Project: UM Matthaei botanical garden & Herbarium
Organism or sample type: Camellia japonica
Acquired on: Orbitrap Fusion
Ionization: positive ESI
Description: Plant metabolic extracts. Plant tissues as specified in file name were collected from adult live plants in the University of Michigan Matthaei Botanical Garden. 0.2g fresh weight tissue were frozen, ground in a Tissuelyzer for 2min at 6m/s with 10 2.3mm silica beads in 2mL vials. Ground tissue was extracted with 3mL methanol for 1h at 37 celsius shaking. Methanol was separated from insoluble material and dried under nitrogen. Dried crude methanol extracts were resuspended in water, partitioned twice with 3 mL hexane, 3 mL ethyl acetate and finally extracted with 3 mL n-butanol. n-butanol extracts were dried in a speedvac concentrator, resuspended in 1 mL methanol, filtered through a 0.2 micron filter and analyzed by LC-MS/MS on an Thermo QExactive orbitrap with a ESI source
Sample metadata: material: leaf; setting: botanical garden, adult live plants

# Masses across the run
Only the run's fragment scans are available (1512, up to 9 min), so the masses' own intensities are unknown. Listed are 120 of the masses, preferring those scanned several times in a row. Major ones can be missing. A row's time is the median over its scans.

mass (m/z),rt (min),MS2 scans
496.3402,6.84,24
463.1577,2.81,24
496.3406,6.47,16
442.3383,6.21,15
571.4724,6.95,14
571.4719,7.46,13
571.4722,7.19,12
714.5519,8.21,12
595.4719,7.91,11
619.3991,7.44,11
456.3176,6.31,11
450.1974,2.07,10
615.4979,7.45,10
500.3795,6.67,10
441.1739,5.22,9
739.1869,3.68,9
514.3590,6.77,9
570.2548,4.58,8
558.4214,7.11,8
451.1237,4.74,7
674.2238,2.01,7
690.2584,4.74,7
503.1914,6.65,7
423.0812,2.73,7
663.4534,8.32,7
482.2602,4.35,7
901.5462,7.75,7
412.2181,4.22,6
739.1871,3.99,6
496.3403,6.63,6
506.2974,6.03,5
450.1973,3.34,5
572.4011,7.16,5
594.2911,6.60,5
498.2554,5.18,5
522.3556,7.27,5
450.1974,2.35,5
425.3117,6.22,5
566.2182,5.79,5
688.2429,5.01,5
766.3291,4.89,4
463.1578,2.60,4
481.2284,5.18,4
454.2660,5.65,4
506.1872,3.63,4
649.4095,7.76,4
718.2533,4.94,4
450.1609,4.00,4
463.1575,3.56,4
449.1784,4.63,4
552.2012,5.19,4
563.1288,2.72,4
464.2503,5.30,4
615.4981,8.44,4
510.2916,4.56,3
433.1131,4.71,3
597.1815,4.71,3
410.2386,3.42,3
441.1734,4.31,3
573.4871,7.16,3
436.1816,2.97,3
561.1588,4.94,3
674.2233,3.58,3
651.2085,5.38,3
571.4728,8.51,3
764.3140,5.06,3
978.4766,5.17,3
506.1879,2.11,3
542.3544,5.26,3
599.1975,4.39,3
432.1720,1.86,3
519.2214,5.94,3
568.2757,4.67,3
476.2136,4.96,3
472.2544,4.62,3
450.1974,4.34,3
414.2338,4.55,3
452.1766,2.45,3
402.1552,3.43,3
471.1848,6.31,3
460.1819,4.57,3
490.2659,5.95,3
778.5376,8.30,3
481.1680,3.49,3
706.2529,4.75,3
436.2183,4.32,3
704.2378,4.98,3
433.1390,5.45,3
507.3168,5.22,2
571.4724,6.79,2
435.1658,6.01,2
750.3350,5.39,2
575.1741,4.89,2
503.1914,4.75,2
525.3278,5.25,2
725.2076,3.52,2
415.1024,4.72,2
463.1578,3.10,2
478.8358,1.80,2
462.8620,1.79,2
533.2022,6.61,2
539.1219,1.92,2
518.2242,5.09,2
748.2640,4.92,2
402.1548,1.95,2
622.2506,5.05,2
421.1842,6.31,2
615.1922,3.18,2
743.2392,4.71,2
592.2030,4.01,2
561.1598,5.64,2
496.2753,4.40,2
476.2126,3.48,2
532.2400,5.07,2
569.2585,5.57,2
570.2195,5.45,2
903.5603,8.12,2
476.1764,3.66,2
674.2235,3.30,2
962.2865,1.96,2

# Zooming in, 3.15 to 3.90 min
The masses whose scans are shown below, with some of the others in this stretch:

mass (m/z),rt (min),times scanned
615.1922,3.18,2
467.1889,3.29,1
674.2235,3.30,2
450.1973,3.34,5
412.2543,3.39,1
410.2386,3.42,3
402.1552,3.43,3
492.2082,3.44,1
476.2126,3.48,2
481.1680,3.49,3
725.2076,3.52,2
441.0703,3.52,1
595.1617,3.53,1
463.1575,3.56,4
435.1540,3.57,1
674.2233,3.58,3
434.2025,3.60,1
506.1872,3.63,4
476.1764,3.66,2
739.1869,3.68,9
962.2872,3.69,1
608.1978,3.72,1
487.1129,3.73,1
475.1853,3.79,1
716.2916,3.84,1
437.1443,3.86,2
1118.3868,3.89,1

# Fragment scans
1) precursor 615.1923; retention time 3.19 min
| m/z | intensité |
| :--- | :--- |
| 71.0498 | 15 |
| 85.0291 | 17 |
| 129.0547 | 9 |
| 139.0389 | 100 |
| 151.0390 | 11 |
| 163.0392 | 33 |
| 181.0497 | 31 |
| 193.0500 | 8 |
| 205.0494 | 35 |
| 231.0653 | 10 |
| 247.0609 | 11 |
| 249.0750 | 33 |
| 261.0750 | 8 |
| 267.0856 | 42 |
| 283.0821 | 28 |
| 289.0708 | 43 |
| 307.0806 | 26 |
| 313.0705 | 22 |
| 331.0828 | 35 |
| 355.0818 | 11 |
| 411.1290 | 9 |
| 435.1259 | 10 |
Likely formula C27H34O16 ([M+H]+, ion C27H35O16+). Class: Flavonoids.
Peaks:
- 411.1290 C19H23O10+
- 331.0828 C17H15O7+
- 313.0705 C17H13O6+
- 307.0806 C15H15O7+
- 289.0708 C15H13O6+
- 283.0821 C13H15O7+
- 267.0856 C13H15O6+
- 261.0750 C14H13O5+
- 249.0750 C13H13O5+
- 247.0609 C13H11O5+
- 231.0653 C13H11O4+
- 205.0494 C11H9O4+
- 193.0500 C10H9O4+
- 181.0497 C9H9O4+
- 163.0392 C9H7O3+
- 151.0390 C8H7O3+
- 139.0389 C7H7O3+
- 129.0547 C6H9O3+
- 85.0291 C4H5O2+
- 71.0498 C4H7O+

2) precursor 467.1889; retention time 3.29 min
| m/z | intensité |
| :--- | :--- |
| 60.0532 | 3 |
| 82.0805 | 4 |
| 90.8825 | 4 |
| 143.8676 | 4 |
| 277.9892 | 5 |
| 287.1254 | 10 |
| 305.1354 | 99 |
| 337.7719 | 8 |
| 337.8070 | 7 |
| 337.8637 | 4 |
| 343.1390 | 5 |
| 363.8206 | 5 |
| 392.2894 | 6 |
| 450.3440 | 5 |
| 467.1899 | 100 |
Best ion formula, uncertain: C21H32NaO10+.
Peaks:
- 467.1899 C21H32NaO10+ (precursor)
- 343.1390 C16H23O8+
- 305.1354 C15H22NaO5+
- 287.1254 C15H20NaO4+

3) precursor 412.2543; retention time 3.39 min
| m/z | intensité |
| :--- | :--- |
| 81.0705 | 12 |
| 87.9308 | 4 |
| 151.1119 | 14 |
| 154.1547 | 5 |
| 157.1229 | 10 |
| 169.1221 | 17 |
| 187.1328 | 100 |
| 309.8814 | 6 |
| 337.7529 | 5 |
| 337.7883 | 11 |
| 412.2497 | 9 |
Likely formula C18H34O9 ([M+NH4]+, ion C18H38NO9+).
Peaks:
- 412.2497 C18H38NO9+ (precursor)
- 187.1328 C10H19O3+
- 169.1221 C10H17O2+
- 157.1229 C9H17O2+
- 151.1119 C10H15O+
- 81.0705 C6H9+

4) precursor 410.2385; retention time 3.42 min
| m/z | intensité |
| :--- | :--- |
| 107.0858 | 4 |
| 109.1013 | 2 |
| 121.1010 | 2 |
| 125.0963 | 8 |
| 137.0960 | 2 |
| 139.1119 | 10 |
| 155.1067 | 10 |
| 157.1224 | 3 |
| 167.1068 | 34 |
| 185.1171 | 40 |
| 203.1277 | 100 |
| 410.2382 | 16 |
Best ion formula, uncertain: C18H36NO9+.
Peaks:
- 410.2382 C18H36NO9+ (precursor)
- 203.1277 C10H19O4+
- 185.1171 C10H17O3+
- 167.1068 C10H15O2+
- 155.1067 C9H15O2+
- 139.1119 C9H15O+
- 125.0963 C8H13O+
- 107.0858 C8H11+

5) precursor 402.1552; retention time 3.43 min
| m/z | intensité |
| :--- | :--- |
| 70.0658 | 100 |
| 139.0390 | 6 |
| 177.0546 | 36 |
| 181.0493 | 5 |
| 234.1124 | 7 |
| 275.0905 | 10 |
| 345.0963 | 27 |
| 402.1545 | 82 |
Best ion formula, uncertain: C21H24NO7+.
Peaks:
- 402.1545 C21H24NO7+ (precursor)
- 345.0963 C18H17O7+ (C3H7N lost)
- 234.1124 C13H16NO3+
- 181.0493 C9H9O4+
- 177.0546 C10H9O3+
- 139.0390 C7H7O3+
- 70.0658 C4H8N+

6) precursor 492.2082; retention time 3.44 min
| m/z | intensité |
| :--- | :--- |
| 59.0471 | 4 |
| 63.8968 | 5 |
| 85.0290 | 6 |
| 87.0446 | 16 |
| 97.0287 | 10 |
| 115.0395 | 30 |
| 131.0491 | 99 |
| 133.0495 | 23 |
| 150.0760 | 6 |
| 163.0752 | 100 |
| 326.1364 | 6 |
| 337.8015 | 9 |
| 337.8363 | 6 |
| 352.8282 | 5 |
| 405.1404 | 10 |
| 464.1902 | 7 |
Likely formula C21H30O12 ([M+NH4]+, ion C21H34NO12+).
Peaks:
- 405.1404 C17H25O11+ (C4H9NO lost)
- 163.0752 C10H11O2+
- 150.0760 C5H12NO4+
- 133.0495 C5H9O4+
- 131.0491 C9H7O+
- 115.0395 C5H7O3+
- 97.0287 C5H5O2+
- 87.0446 C4H7O2+
- 85.0290 C4H5O2+
Possible structures for C21H30O12 [M+NH4]+ (probability):
- COc1cc(C=CCO)ccc1OC1OC(CO)C(O)C(OC2OCC(O)(CO)C2O)C1O 6%
- COc1cc(C=CCOC2OC(COC3OCC(O)(CO)C3O)C(O)C(O)C2O)ccc1O 4%
- COc1cc(C=CCO)ccc1OC1OC(COC2OCC(O)(CO)C2O)C(O)C(O)C1O 4%
- other 86%

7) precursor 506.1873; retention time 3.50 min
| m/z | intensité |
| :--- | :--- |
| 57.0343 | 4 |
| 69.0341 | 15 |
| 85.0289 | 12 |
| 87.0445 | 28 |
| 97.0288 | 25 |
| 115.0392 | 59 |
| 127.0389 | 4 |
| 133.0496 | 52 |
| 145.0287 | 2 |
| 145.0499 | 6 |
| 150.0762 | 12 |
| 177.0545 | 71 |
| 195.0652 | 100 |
Likely COc1cc(C=CC(=O)O)ccc1OC1OC(CO)C(O)C(O)C1OC1OCC(O)(CO)C1O or a close isomer (C21H28O13, [M+NH4]+).
Peaks:
- 195.0652 C10H11O4+
- 177.0545 C10H9O3+
- 150.0762 C5H12NO4+
- 145.0499 C6H9O4+
- 133.0496 C5H9O4+
- 115.0392 C5H7O3+
- 97.0288 C5H5O2+
- 87.0445 C4H7O2+
- 85.0289 C4H5O2+
- 69.0341 C4H5O+
Possible structures for C21H28O13 [M+NH4]+ (probability):
- COc1cc(C=CC(=O)O)ccc1OC1OC(CO)C(O)C(O)C1OC1OCC(O)(CO)C1O 20%
- other 80%

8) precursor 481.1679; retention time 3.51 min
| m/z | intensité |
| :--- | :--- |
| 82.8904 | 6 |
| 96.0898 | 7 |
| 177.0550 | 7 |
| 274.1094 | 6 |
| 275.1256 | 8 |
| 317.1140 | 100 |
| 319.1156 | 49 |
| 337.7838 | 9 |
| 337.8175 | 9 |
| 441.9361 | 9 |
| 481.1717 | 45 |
Likely formula C21H30O11 ([M+Na]+, ion C21H30NaO11+). A better scan would help confirm this.
Peaks:
- 481.1717 C21H30NaO11+ (precursor)
- 319.1156 C15H20NaO6+
- 275.1256 C14H20NaO4+
- 177.0550 C10H9O3+

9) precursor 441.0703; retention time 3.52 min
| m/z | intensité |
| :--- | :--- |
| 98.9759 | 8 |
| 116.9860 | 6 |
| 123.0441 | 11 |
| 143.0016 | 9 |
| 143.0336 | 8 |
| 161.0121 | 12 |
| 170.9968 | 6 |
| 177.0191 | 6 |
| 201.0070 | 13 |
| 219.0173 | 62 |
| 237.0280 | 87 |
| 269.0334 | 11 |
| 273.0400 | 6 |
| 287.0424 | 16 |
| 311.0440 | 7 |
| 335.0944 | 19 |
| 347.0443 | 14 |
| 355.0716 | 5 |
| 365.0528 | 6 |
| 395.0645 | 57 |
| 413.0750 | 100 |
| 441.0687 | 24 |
Reads as metal adduct ion.

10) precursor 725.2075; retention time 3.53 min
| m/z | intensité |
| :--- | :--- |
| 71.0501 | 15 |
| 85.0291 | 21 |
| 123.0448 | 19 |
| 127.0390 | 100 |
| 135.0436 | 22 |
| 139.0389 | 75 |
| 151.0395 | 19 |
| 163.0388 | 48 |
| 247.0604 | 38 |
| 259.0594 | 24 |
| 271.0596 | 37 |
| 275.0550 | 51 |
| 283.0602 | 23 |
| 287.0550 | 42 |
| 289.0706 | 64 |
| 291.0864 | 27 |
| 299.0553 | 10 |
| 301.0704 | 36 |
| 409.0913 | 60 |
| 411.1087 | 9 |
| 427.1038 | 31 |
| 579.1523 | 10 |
[M+H]+ of C36H36O16; a weak lead is CC1OC(OC2Cc3c(O)cc(O)c(C4c5c(O)cc(O)cc5OC(c5ccc(O)c(O)c5)C4O)c3OC2c2ccc(O)c(O)c2)C(O)C(O)C1O or something close to it. Class: Flavonoids.
Peaks:
- 579.1523 C30H27O12+
- 427.1038 C22H19O9+
- 411.1087 C22H19O8+
- 409.0913 C22H17O8+
- 301.0704 C16H13O6+
- 299.0553 C16H11O6+
- 291.0864 C15H15O6+
- 289.0706 C15H13O6+
- 287.0550 C15H11O6+
- 283.0602 C16H11O5+
- 275.0550 C14H11O6+
- 271.0596 C15H11O5+
- 259.0594 C14H11O5+
- 247.0604 C13H11O5+
- 163.0388 C9H7O3+
- 151.0395 C8H7O3+
- 139.0389 C7H7O3+
- 135.0436 C8H7O2+
- 127.0390 C6H7O3+
- 123.0448 C7H7O2+
- 85.0291 C4H5O2+
- 71.0501 C4H7O+

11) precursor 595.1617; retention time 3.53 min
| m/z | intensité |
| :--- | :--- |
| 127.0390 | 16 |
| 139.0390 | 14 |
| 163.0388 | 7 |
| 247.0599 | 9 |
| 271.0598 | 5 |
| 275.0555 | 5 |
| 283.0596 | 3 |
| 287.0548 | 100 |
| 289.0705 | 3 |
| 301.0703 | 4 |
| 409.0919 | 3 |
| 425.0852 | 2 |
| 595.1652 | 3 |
Best ion formula, uncertain: C25H32NaO15+. A better scan would help confirm this.
Peaks:
- 595.1652 C25H32NaO15+ (precursor)
- 301.0703 C16H13O6+
- 287.0548 C15H11O6+
- 275.0555 C14H11O6+
- 271.0598 C15H11O5+
- 247.0599 C13H11O5+
- 163.0388 C9H7O3+
- 139.0390 C7H7O3+
- 127.0390 C6H7O3+

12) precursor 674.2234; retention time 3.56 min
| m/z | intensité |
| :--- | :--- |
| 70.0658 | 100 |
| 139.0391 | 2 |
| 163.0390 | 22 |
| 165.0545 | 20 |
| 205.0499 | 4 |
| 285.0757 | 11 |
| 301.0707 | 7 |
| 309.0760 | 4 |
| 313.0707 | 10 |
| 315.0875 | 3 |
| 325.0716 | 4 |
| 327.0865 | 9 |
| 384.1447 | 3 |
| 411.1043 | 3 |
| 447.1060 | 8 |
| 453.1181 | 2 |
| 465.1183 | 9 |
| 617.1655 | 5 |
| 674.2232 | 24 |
Tentative formulas, best first: C36H36NO12+ 0.55. Under C36H36NO12+: fragments: 617.1655 C33H29O12+, 465.1183 C25H21O9+, 447.1060 C25H19O8+, 327.0865 C18H15O6+, 313.0707 C17H13O6+, 301.0707 C16H13O6+, 285.0757 C16H13O5+, 165.0545 C9H9O3+, 163.0390 C9H7O3+, 70.0658 C4H8N+.

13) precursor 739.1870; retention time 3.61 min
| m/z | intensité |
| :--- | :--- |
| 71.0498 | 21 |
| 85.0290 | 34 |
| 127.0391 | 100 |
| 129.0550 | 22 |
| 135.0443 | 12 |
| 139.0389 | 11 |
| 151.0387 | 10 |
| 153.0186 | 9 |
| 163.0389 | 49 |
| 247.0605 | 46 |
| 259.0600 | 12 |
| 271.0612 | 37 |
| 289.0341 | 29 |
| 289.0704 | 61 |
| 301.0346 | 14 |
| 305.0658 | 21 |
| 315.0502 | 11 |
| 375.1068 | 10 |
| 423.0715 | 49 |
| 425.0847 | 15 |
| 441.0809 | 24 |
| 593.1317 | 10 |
Likely formula C36H34O17 ([M+H]+, ion C36H35O17+). Class: Flavonoids.
Peaks:
- 593.1317 C30H25O13+
- 441.0809 C22H17O10+
- 423.0715 C22H15O9+
- 375.1068 C19H19O8+
- 315.0502 C16H11O7+
- 305.0658 C15H13O7+
- 301.0346 C15H9O7+
- 289.0704 C15H13O6+
- 289.0341 C14H9O7+
- 271.0612 C15H11O5+
- 259.0600 C14H11O5+
- 247.0605 C13H11O5+
- 163.0389 C9H7O3+
- 153.0186 C7H5O4+
- 151.0387 C8H7O3+
- 139.0389 C7H7O3+
- 135.0443 C8H7O2+
- 129.0550 C6H9O3+
- 127.0391 C6H7O3+
- 85.0290 C4H5O2+
- 71.0498 C4H7O+
Possible structures for C36H34O17 [M+H]+ (probability):
- CC1OC(OC2C(=O)c3c(O)cc(O)c(C4c5c(O)cc(O)cc5OC(c5ccc(O)c(O)c5)C4O)c3OC2c2ccc(O)c(O)c2)C(O)C(O)C1O (in silico) 9%
- CC1OC(OC2C(c3ccc(O)c(O)c3)Oc3cc(O)cc(O)c3C2c2c(O)cc(O)c3c2OC(c2ccc(O)c(O)c2)C(O)C3=O)C(O)C(O)C1O (in silico) 4%
- other 87%

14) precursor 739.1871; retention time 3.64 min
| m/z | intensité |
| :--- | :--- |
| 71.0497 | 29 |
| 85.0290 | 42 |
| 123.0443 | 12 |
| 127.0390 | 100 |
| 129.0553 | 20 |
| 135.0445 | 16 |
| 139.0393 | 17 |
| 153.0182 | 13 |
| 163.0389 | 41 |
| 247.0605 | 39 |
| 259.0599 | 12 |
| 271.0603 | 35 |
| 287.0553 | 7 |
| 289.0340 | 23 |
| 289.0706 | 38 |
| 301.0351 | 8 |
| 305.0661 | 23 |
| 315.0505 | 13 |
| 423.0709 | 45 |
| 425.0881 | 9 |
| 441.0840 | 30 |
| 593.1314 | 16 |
Likely formula C36H34O17 ([M+H]+, ion C36H35O17+). Class: Flavonoids.
Peaks:
- 593.1314 C30H25O13+
- 425.0881 C22H17O9+
- 423.0709 C22H15O9+
- 315.0505 C16H11O7+
- 305.0661 C15H13O7+
- 301.0351 C15H9O7+
- 289.0706 C15H13O6+
- 289.0340 C14H9O7+
- 287.0553 C15H11O6+
- 271.0603 C15H11O5+
- 259.0599 C14H11O5+
- 247.0605 C13H11O5+
- 163.0389 C9H7O3+
- 153.0182 C7H5O4+
- 139.0393 C7H7O3+
- 135.0445 C8H7O2+
- 129.0553 C6H9O3+
- 127.0390 C6H7O3+
- 123.0443 C7H7O2+
- 85.0290 C4H5O2+
- 71.0497 C4H7O+
Possible structures for C36H34O17 [M+H]+ (probability):
- CC1OC(OC2C(=O)c3c(O)cc(O)c(C4c5c(O)cc(O)cc5OC(c5ccc(O)c(O)c5)C4O)c3OC2c2ccc(O)c(O)c2)C(O)C(O)C1O (in silico) 9%
- CC1OC(OC2C(c3ccc(O)c(O)c3)Oc3cc(O)cc(O)c3C2c2c(O)cc(O)c3c2OC(c2ccc(O)c(O)c2)C(O)C3=O)C(O)C(O)C1O (in silico) 4%
- other 87%

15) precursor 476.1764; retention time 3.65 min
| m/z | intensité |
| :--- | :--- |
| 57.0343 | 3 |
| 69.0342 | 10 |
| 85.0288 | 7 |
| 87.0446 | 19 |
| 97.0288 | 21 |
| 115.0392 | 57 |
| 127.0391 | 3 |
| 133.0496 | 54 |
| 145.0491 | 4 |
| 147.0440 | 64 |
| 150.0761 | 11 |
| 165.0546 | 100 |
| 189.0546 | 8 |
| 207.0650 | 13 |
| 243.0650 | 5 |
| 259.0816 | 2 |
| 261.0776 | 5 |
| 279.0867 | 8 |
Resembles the [M+NH4]+ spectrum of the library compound (O=C(O)CCc1cc2ccoc2cc1OC1OC(COC2OCC(O)(CO)C2O)C(O)C(O)C1O, m/z 518.1868); the precursor differs by -C2H2O. (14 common, 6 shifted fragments) That gives C20H26O12 ([M+NH4]+). The link is tentative.
Peaks:
- 279.0867 C14H15O6+
- 259.0816 C11H15O7+
- 243.0650 C14H11O4+
- 207.0650 C11H11O4+
- 189.0546 C11H9O3+
- 165.0546 C9H9O3+
- 150.0761 C5H12NO4+
- 147.0440 C9H7O2+
- 145.0491 C6H9O4+
- 133.0496 C5H9O4+
- 127.0391 C6H7O3+
- 115.0392 C5H7O3+
- 97.0288 C5H5O2+
- 87.0446 C4H7O2+
- 85.0288 C4H5O2+
- 69.0342 C4H5O+
- 57.0343 C3H5O+

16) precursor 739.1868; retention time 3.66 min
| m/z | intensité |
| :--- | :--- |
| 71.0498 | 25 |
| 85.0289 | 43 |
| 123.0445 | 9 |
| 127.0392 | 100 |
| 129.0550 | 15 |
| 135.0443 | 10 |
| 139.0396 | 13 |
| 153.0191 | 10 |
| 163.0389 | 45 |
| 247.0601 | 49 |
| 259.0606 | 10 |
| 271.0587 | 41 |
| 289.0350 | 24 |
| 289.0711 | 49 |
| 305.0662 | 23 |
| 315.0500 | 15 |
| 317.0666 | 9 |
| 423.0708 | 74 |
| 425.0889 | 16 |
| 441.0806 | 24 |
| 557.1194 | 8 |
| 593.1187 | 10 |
Likely formula C36H34O17 ([M+H]+, ion C36H35O17+). Class: Flavonoids.
Peaks:
- 441.0806 C22H17O10+
- 423.0708 C22H15O9+
- 317.0666 C16H13O7+
- 315.0500 C16H11O7+
- 305.0662 C15H13O7+
- 289.0711 C15H13O6+
- 289.0350 C14H9O7+
- 259.0606 C14H11O5+
- 247.0601 C13H11O5+
- 163.0389 C9H7O3+
- 153.0191 C7H5O4+
- 139.0396 C7H7O3+
- 135.0443 C8H7O2+
- 129.0550 C6H9O3+
- 127.0392 C6H7O3+
- 123.0445 C7H7O2+
- 85.0289 C4H5O2+
- 71.0498 C4H7O+
Possible structures for C36H34O17 [M+H]+ (probability):
- CC1OC(OC2C(=O)c3c(O)cc(O)c(C4c5c(O)cc(O)cc5OC(c5ccc(O)c(O)c5)C4O)c3OC2c2ccc(O)c(O)c2)C(O)C(O)C1O (in silico) 9%
- CC1OC(OC2C(c3ccc(O)c(O)c3)Oc3cc(O)cc(O)c3C2c2c(O)cc(O)c3c2OC(c2ccc(O)c(O)c2)C(O)C3=O)C(O)C(O)C1O (in silico) 4%
- other 87%

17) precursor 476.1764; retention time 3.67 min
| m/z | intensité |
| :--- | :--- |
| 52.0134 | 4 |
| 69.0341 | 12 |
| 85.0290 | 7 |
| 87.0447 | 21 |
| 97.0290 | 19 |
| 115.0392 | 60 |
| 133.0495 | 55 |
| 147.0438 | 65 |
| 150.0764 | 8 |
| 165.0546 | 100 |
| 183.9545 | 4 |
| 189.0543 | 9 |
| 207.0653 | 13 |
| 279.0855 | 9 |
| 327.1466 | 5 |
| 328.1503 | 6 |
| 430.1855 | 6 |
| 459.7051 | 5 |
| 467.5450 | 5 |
Likely formula C20H26O12 ([M+NH4]+, ion C20H30NO12+).
Peaks:
- 279.0855 C14H15O6+
- 207.0653 C11H11O4+
- 189.0543 C11H9O3+
- 165.0546 C9H9O3+
- 150.0764 C5H12NO4+
- 147.0438 C9H7O2+
- 133.0495 C5H9O4+
- 115.0392 C5H7O3+
- 97.0290 C5H5O2+
- 87.0447 C4H7O2+
- 85.0290 C4H5O2+
- 69.0341 C4H5O+
Possible structures for C20H26O12 [M+NH4]+ (probability):
- p-Coumaric acid 4-[apiosyl-(1->2)-glucoside], O=C(O)C=Cc1ccc(OC2OC(CO)C(O)C(O)C2OC2OCC(O)(CO)C2O)cc1 12%
- O=C(O)C=Cc1ccc(OC2OC(COC3OCC(O)(CO)C3O)C(O)C(O)C2O)cc1 (in silico) 6%
- O=C(C=Cc1ccc(O)cc1)OC1OC(COC2OCC(O)(CO)C2O)C(O)C(O)C1O (in silico) 3%
- O=C(O)C=Cc1ccccc1OC1OC(COC2OCC(O)(CO)C2O)C(O)C(O)C1O (in silico) 3%
- other 76%

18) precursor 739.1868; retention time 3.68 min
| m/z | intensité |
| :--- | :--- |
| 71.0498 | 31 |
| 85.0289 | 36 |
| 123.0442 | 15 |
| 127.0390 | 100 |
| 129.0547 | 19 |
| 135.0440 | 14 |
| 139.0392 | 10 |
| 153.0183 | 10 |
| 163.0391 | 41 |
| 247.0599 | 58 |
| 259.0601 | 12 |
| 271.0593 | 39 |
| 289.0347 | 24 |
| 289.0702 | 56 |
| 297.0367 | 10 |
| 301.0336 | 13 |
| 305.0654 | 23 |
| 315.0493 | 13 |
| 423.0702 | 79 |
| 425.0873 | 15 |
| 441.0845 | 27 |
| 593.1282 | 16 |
Likely formula C36H34O17 ([M+H]+, ion C36H35O17+). Class: Flavonoids.
Peaks:
- 593.1282 C30H25O13+
- 425.0873 C22H17O9+
- 423.0702 C22H15O9+
- 315.0493 C16H11O7+
- 305.0654 C15H13O7+
- 301.0336 C15H9O7+
- 289.0702 C15H13O6+
- 289.0347 C14H9O7+
- 271.0593 C15H11O5+
- 259.0601 C14H11O5+
- 247.0599 C13H11O5+
- 163.0391 C9H7O3+
- 153.0183 C7H5O4+
- 139.0392 C7H7O3+
- 135.0440 C8H7O2+
- 129.0547 C6H9O3+
- 127.0390 C6H7O3+
- 123.0442 C7H7O2+
- 85.0289 C4H5O2+
- 71.0498 C4H7O+
Possible structures for C36H34O17 [M+H]+ (probability):
- CC1OC(OC2C(=O)c3c(O)cc(O)c(C4c5c(O)cc(O)cc5OC(c5ccc(O)c(O)c5)C4O)c3OC2c2ccc(O)c(O)c2)C(O)C(O)C1O (in silico) 9%
- CC1OC(OC2C(c3ccc(O)c(O)c3)Oc3cc(O)cc(O)c3C2c2c(O)cc(O)c3c2OC(c2ccc(O)c(O)c2)C(O)C3=O)C(O)C(O)C1O (in silico) 4%
- other 87%

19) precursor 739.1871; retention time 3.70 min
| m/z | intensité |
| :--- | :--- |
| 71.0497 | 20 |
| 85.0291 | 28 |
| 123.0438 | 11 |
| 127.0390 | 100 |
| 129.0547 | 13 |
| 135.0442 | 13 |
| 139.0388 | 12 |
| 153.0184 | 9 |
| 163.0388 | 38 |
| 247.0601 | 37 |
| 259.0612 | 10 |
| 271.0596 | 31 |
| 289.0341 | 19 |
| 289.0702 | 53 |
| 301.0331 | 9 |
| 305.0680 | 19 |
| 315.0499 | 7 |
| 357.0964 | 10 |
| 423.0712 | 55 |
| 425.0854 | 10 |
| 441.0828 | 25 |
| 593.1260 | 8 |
Likely formula C36H34O17 ([M+H]+, ion C36H35O17+). Class: Flavonoids.
Peaks:
- 441.0828 C22H17O10+
- 425.0854 C22H17O9+
- 423.0712 C22H15O9+
- 357.0964 C19H17O7+
- 315.0499 C16H11O7+
- 289.0702 C15H13O6+
- 289.0341 C14H9O7+
- 271.0596 C15H11O5+
- 259.0612 C14H11O5+
- 247.0601 C13H11O5+
- 163.0388 C9H7O3+
- 153.0184 C7H5O4+
- 139.0388 C7H7O3+
- 135.0442 C8H7O2+
- 129.0547 C6H9O3+
- 127.0390 C6H7O3+
- 123.0438 C7H7O2+
- 85.0291 C4H5O2+
- 71.0497 C4H7O+
Possible structures for C36H34O17 [M+H]+ (probability):
- CC1OC(OC2C(=O)c3c(O)cc(O)c(C4c5c(O)cc(O)cc5OC(c5ccc(O)c(O)c5)C4O)c3OC2c2ccc(O)c(O)c2)C(O)C(O)C1O (in silico) 9%
- CC1OC(OC2C(c3ccc(O)c(O)c3)Oc3cc(O)cc(O)c3C2c2c(O)cc(O)c3c2OC(c2ccc(O)c(O)c2)C(O)C3=O)C(O)C(O)C1O (in silico) 4%
- other 87%

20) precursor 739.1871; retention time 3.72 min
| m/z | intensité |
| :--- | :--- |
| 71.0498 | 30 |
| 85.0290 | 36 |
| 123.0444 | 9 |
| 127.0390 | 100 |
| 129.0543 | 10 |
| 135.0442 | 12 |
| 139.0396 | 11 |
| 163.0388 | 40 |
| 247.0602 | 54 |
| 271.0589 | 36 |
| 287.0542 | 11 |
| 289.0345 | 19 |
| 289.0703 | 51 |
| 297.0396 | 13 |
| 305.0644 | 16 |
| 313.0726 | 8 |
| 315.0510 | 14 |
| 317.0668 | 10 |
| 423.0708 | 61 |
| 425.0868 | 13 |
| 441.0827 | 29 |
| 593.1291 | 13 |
Likely formula C36H34O17 ([M+H]+, ion C36H35O17+). Class: Flavonoids.
Peaks:
- 593.1291 C30H25O13+
- 441.0827 C22H17O10+
- 425.0868 C22H17O9+
- 423.0708 C22H15O9+
- 317.0668 C16H13O7+
- 315.0510 C16H11O7+
- 297.0396 C16H9O6+
- 289.0703 C15H13O6+
- 289.0345 C14H9O7+
- 287.0542 C15H11O6+
- 247.0602 C13H11O5+
- 163.0388 C9H7O3+
- 139.0396 C7H7O3+
- 135.0442 C8H7O2+
- 129.0543 C6H9O3+
- 127.0390 C6H7O3+
- 123.0444 C7H7O2+
- 85.0290 C4H5O2+
- 71.0498 C4H7O+
Possible structures for C36H34O17 [M+H]+ (probability):
- CC1OC(OC2C(=O)c3c(O)cc(O)c(C4c5c(O)cc(O)cc5OC(c5ccc(O)c(O)c5)C4O)c3OC2c2ccc(O)c(O)c2)C(O)C(O)C1O (in silico) 9%
- CC1OC(OC2C(c3ccc(O)c(O)c3)Oc3cc(O)cc(O)c3C2c2c(O)cc(O)c3c2OC(c2ccc(O)c(O)c2)C(O)C3=O)C(O)C(O)C1O (in silico) 4%
- other 87%

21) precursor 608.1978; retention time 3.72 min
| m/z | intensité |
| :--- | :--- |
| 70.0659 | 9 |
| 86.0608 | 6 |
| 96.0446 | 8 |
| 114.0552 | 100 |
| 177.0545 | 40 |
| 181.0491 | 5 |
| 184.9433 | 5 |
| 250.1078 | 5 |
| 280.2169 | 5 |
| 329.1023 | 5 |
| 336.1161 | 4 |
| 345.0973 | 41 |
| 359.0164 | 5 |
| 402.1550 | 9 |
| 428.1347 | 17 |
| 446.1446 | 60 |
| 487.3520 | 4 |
Composition C28H34NO14+; not identified further.
Peaks:
- 446.1446 C22H24NO9+
- 428.1347 C22H22NO8+
- 402.1550 C21H24NO7+
- 345.0973 C18H17O7+
- 329.1023 C18H17O6+
- 250.1078 C13H16NO4+
- 181.0491 C9H9O4+
- 177.0545 C10H9O3+
- 114.0552 C5H8NO2+
- 96.0446 C5H6NO+
- 86.0608 C4H8NO+
- 70.0659 C4H8N+

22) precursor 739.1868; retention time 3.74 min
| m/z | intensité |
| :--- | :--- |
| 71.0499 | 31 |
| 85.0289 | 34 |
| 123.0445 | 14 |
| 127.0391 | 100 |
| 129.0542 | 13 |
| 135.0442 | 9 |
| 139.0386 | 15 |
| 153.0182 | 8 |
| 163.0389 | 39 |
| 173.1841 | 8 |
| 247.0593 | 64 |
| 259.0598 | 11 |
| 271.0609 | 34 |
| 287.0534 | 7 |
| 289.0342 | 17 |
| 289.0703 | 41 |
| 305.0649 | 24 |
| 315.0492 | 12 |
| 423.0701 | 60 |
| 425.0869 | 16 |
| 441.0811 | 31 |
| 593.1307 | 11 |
Likely formula C36H34O17 ([M+H]+, ion C36H35O17+). Class: Flavonoids.
Peaks:
- 593.1307 C30H25O13+
- 441.0811 C22H17O10+
- 425.0869 C22H17O9+
- 423.0701 C22H15O9+
- 315.0492 C16H11O7+
- 305.0649 C15H13O7+
- 289.0703 C15H13O6+
- 289.0342 C14H9O7+
- 271.0609 C15H11O5+
- 259.0598 C14H11O5+
- 163.0389 C9H7O3+
- 153.0182 C7H5O4+
- 139.0386 C7H7O3+
- 135.0442 C8H7O2+
- 129.0542 C6H9O3+
- 127.0391 C6H7O3+
- 123.0445 C7H7O2+
- 85.0289 C4H5O2+
- 71.0499 C4H7O+
Possible structures for C36H34O17 [M+H]+ (probability):
- CC1OC(OC2C(=O)c3c(O)cc(O)c(C4c5c(O)cc(O)cc5OC(c5ccc(O)c(O)c5)C4O)c3OC2c2ccc(O)c(O)c2)C(O)C(O)C1O (in silico) 9%
- CC1OC(OC2C(c3ccc(O)c(O)c3)Oc3cc(O)cc(O)c3C2c2c(O)cc(O)c3c2OC(c2ccc(O)c(O)c2)C(O)C3=O)C(O)C(O)C1O (in silico) 4%
- other 87%

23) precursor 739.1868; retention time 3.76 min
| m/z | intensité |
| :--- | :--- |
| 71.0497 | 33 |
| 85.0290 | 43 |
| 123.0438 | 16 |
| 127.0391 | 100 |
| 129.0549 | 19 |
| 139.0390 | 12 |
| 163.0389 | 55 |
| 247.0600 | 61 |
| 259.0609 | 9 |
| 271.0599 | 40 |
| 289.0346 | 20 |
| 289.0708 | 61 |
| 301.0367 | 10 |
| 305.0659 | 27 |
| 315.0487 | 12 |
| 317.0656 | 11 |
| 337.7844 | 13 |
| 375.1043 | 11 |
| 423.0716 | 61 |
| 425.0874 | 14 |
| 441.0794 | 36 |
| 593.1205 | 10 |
Likely formula C36H34O17 ([M+H]+, ion C36H35O17+).
Peaks:
- 425.0874 C22H17O9+
- 423.0716 C22H15O9+
- 317.0656 C16H13O7+
- 305.0659 C15H13O7+
- 289.0708 C15H13O6+
- 289.0346 C14H9O7+
- 271.0599 C15H11O5+
- 259.0609 C14H11O5+
- 247.0600 C13H11O5+
- 163.0389 C9H7O3+
- 139.0390 C7H7O3+
- 129.0549 C6H9O3+
- 127.0391 C6H7O3+
- 123.0438 C7H7O2+
- 85.0290 C4H5O2+
- 71.0497 C4H7O+
Possible structures for C36H34O17 [M+H]+ (probability):
- CC1OC(OC2C(=O)c3c(O)cc(O)c(C4c5c(O)cc(O)cc5OC(c5ccc(O)c(O)c5)C4O)c3OC2c2ccc(O)c(O)c2)C(O)C(O)C1O (in silico) 9%
- CC1OC(OC2C(c3ccc(O)c(O)c3)Oc3cc(O)cc(O)c3C2c2c(O)cc(O)c3c2OC(c2ccc(O)c(O)c2)C(O)C3=O)C(O)C(O)C1O (in silico) 4%
- other 87%

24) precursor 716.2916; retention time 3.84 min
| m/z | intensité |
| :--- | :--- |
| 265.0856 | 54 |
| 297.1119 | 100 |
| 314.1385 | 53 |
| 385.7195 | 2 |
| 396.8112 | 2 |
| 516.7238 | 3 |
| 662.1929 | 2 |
Tentative formulas, best first: C36H46NO14+ 0.46.

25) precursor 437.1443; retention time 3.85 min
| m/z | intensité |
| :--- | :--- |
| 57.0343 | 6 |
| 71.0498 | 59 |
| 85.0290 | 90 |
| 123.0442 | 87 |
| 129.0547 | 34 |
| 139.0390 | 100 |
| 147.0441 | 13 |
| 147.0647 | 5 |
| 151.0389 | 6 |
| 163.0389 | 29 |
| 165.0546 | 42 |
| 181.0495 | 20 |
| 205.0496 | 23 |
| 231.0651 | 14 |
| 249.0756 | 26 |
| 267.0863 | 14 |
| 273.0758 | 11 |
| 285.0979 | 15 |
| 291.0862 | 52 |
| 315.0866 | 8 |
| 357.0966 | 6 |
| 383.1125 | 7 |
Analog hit: Astilbin | CC1OC(OC2C(=O)c3c(O)cc(O)cc3OC2c2ccc(O)c(O)c2)C(O)C(O)C1O | [M+H]+ | delta -13.9793 | +H2 -O. (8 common, 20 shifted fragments) That gives C21H24O10 ([M+H]+). The link is tentative.
Peaks:
- 383.1125 C21H19O7+ (3 H2O lost)
- 315.0866 C17H15O6+
- 291.0862 C15H15O6+
- 285.0979 C13H17O7+
- 273.0758 C15H13O5+
- 267.0863 C13H15O6+
- 249.0756 C13H13O5+
- 231.0651 C13H11O4+
- 205.0496 C11H9O4+
- 181.0495 C9H9O4+
- 165.0546 C9H9O3+
- 163.0389 C9H7O3+
- 151.0389 C8H7O3+
- 147.0441 C9H7O2+
- 139.0390 C7H7O3+
- 129.0547 C6H9O3+
- 123.0442 C7H7O2+
- 85.0290 C4H5O2+
- 71.0498 C4H7O+

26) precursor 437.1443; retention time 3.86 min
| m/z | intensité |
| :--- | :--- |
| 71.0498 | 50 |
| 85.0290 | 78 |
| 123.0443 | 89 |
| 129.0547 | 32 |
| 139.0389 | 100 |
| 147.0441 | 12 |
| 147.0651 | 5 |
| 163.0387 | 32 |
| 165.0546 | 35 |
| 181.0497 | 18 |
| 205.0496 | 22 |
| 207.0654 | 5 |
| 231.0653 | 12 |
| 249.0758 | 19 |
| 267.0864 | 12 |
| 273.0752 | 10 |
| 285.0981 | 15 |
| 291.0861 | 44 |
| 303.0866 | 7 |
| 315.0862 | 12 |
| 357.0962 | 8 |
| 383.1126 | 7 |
Likely formula C21H24O10 ([M+H]+, ion C21H25O10+). Class: Flavonoids.
Peaks:
- 383.1126 C21H19O7+ (3 H2O lost)
- 357.0962 C19H17O7+
- 315.0862 C17H15O6+
- 303.0866 C16H15O6+
- 291.0861 C15H15O6+
- 285.0981 C13H17O7+
- 273.0752 C15H13O5+
- 267.0864 C13H15O6+
- 249.0758 C13H13O5+
- 231.0653 C13H11O4+
- 207.0654 C11H11O4+
- 205.0496 C11H9O4+
- 181.0497 C9H9O4+
- 165.0546 C9H9O3+
- 163.0387 C9H7O3+
- 147.0651 C6H11O4+
- 147.0441 C9H7O2+
- 139.0389 C7H7O3+
- 129.0547 C6H9O3+
- 123.0443 C7H7O2+
- 85.0290 C4H5O2+
- 71.0498 C4H7O+
Possible structures for C21H24O10 [M+H]+ (probability):
- epicatechin-3-O-rhamnoside, CC1OC(OC2Cc3c(O)cc(O)cc3OC2c2ccc(O)c(O)c2)C(O)C(O)C1O 48%
- Catechin 7-O-rhamnopyranoside, CC1OC(Oc2cc(O)c3c(c2)OC(c2ccc(O)c(O)c2)C(O)C3)C(O)C(O)C1O 4%
- other 48%

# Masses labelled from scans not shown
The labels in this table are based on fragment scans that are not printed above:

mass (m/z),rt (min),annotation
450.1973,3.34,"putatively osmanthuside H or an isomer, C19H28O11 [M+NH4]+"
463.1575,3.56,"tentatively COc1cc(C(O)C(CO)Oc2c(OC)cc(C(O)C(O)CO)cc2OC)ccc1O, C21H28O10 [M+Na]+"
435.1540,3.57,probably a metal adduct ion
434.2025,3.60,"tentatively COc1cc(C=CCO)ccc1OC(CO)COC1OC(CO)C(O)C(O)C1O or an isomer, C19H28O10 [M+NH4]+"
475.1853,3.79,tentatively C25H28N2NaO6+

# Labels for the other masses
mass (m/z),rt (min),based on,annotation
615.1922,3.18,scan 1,probably C27H34O16 [M+H]+
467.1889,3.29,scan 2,tentatively C21H32NaO10+
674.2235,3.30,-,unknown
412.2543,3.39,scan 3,probably C18H34O9 [M+NH4]+
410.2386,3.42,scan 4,tentatively C18H36NO9+
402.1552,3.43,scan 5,tentatively C21H24NO7+
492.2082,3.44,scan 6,probably C21H30O12 [M+NH4]+
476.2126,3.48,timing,probably [M+NH4]+ of the molecule that gives 481.1680 (C21H30O11)
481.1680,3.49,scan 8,probably C21H30O11 [M+Na]+
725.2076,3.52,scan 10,"tentatively CC1OC(OC2Cc3c(O)cc(O)c(C4c5c(O)cc(O)cc5OC(c5ccc(O)c(O)c5)C4O)c3OC2c2ccc(O)c(O)c2)C(O)C(O)C1O or an isomer, C36H36O16 [M+H]+"
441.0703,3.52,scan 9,probably a metal adduct ion
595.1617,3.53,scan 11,tentatively C25H32NaO15+
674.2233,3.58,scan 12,unknown
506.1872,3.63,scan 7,"likely COc1cc(C=CC(=O)O)ccc1OC1OC(CO)C(O)C(O)C1OC1OCC(O)(CO)C1O or an isomer, C21H28O13 [M+NH4]+"
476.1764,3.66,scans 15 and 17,probably C20H26O12 [M+NH4]+
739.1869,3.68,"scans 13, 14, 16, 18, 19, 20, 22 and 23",probably C36H34O17 [M+H]+
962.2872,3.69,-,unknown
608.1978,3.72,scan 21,C28H34NO14+
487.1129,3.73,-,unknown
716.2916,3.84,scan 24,unknown
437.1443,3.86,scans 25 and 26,probably C21H24O10 [M+H]+
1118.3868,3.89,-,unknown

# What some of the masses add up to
- At 3.49 min, 2 masses probably come from one molecule, C21H30O11: 481.1680 [M+Na]+ and 476.2126 [M+NH4]+.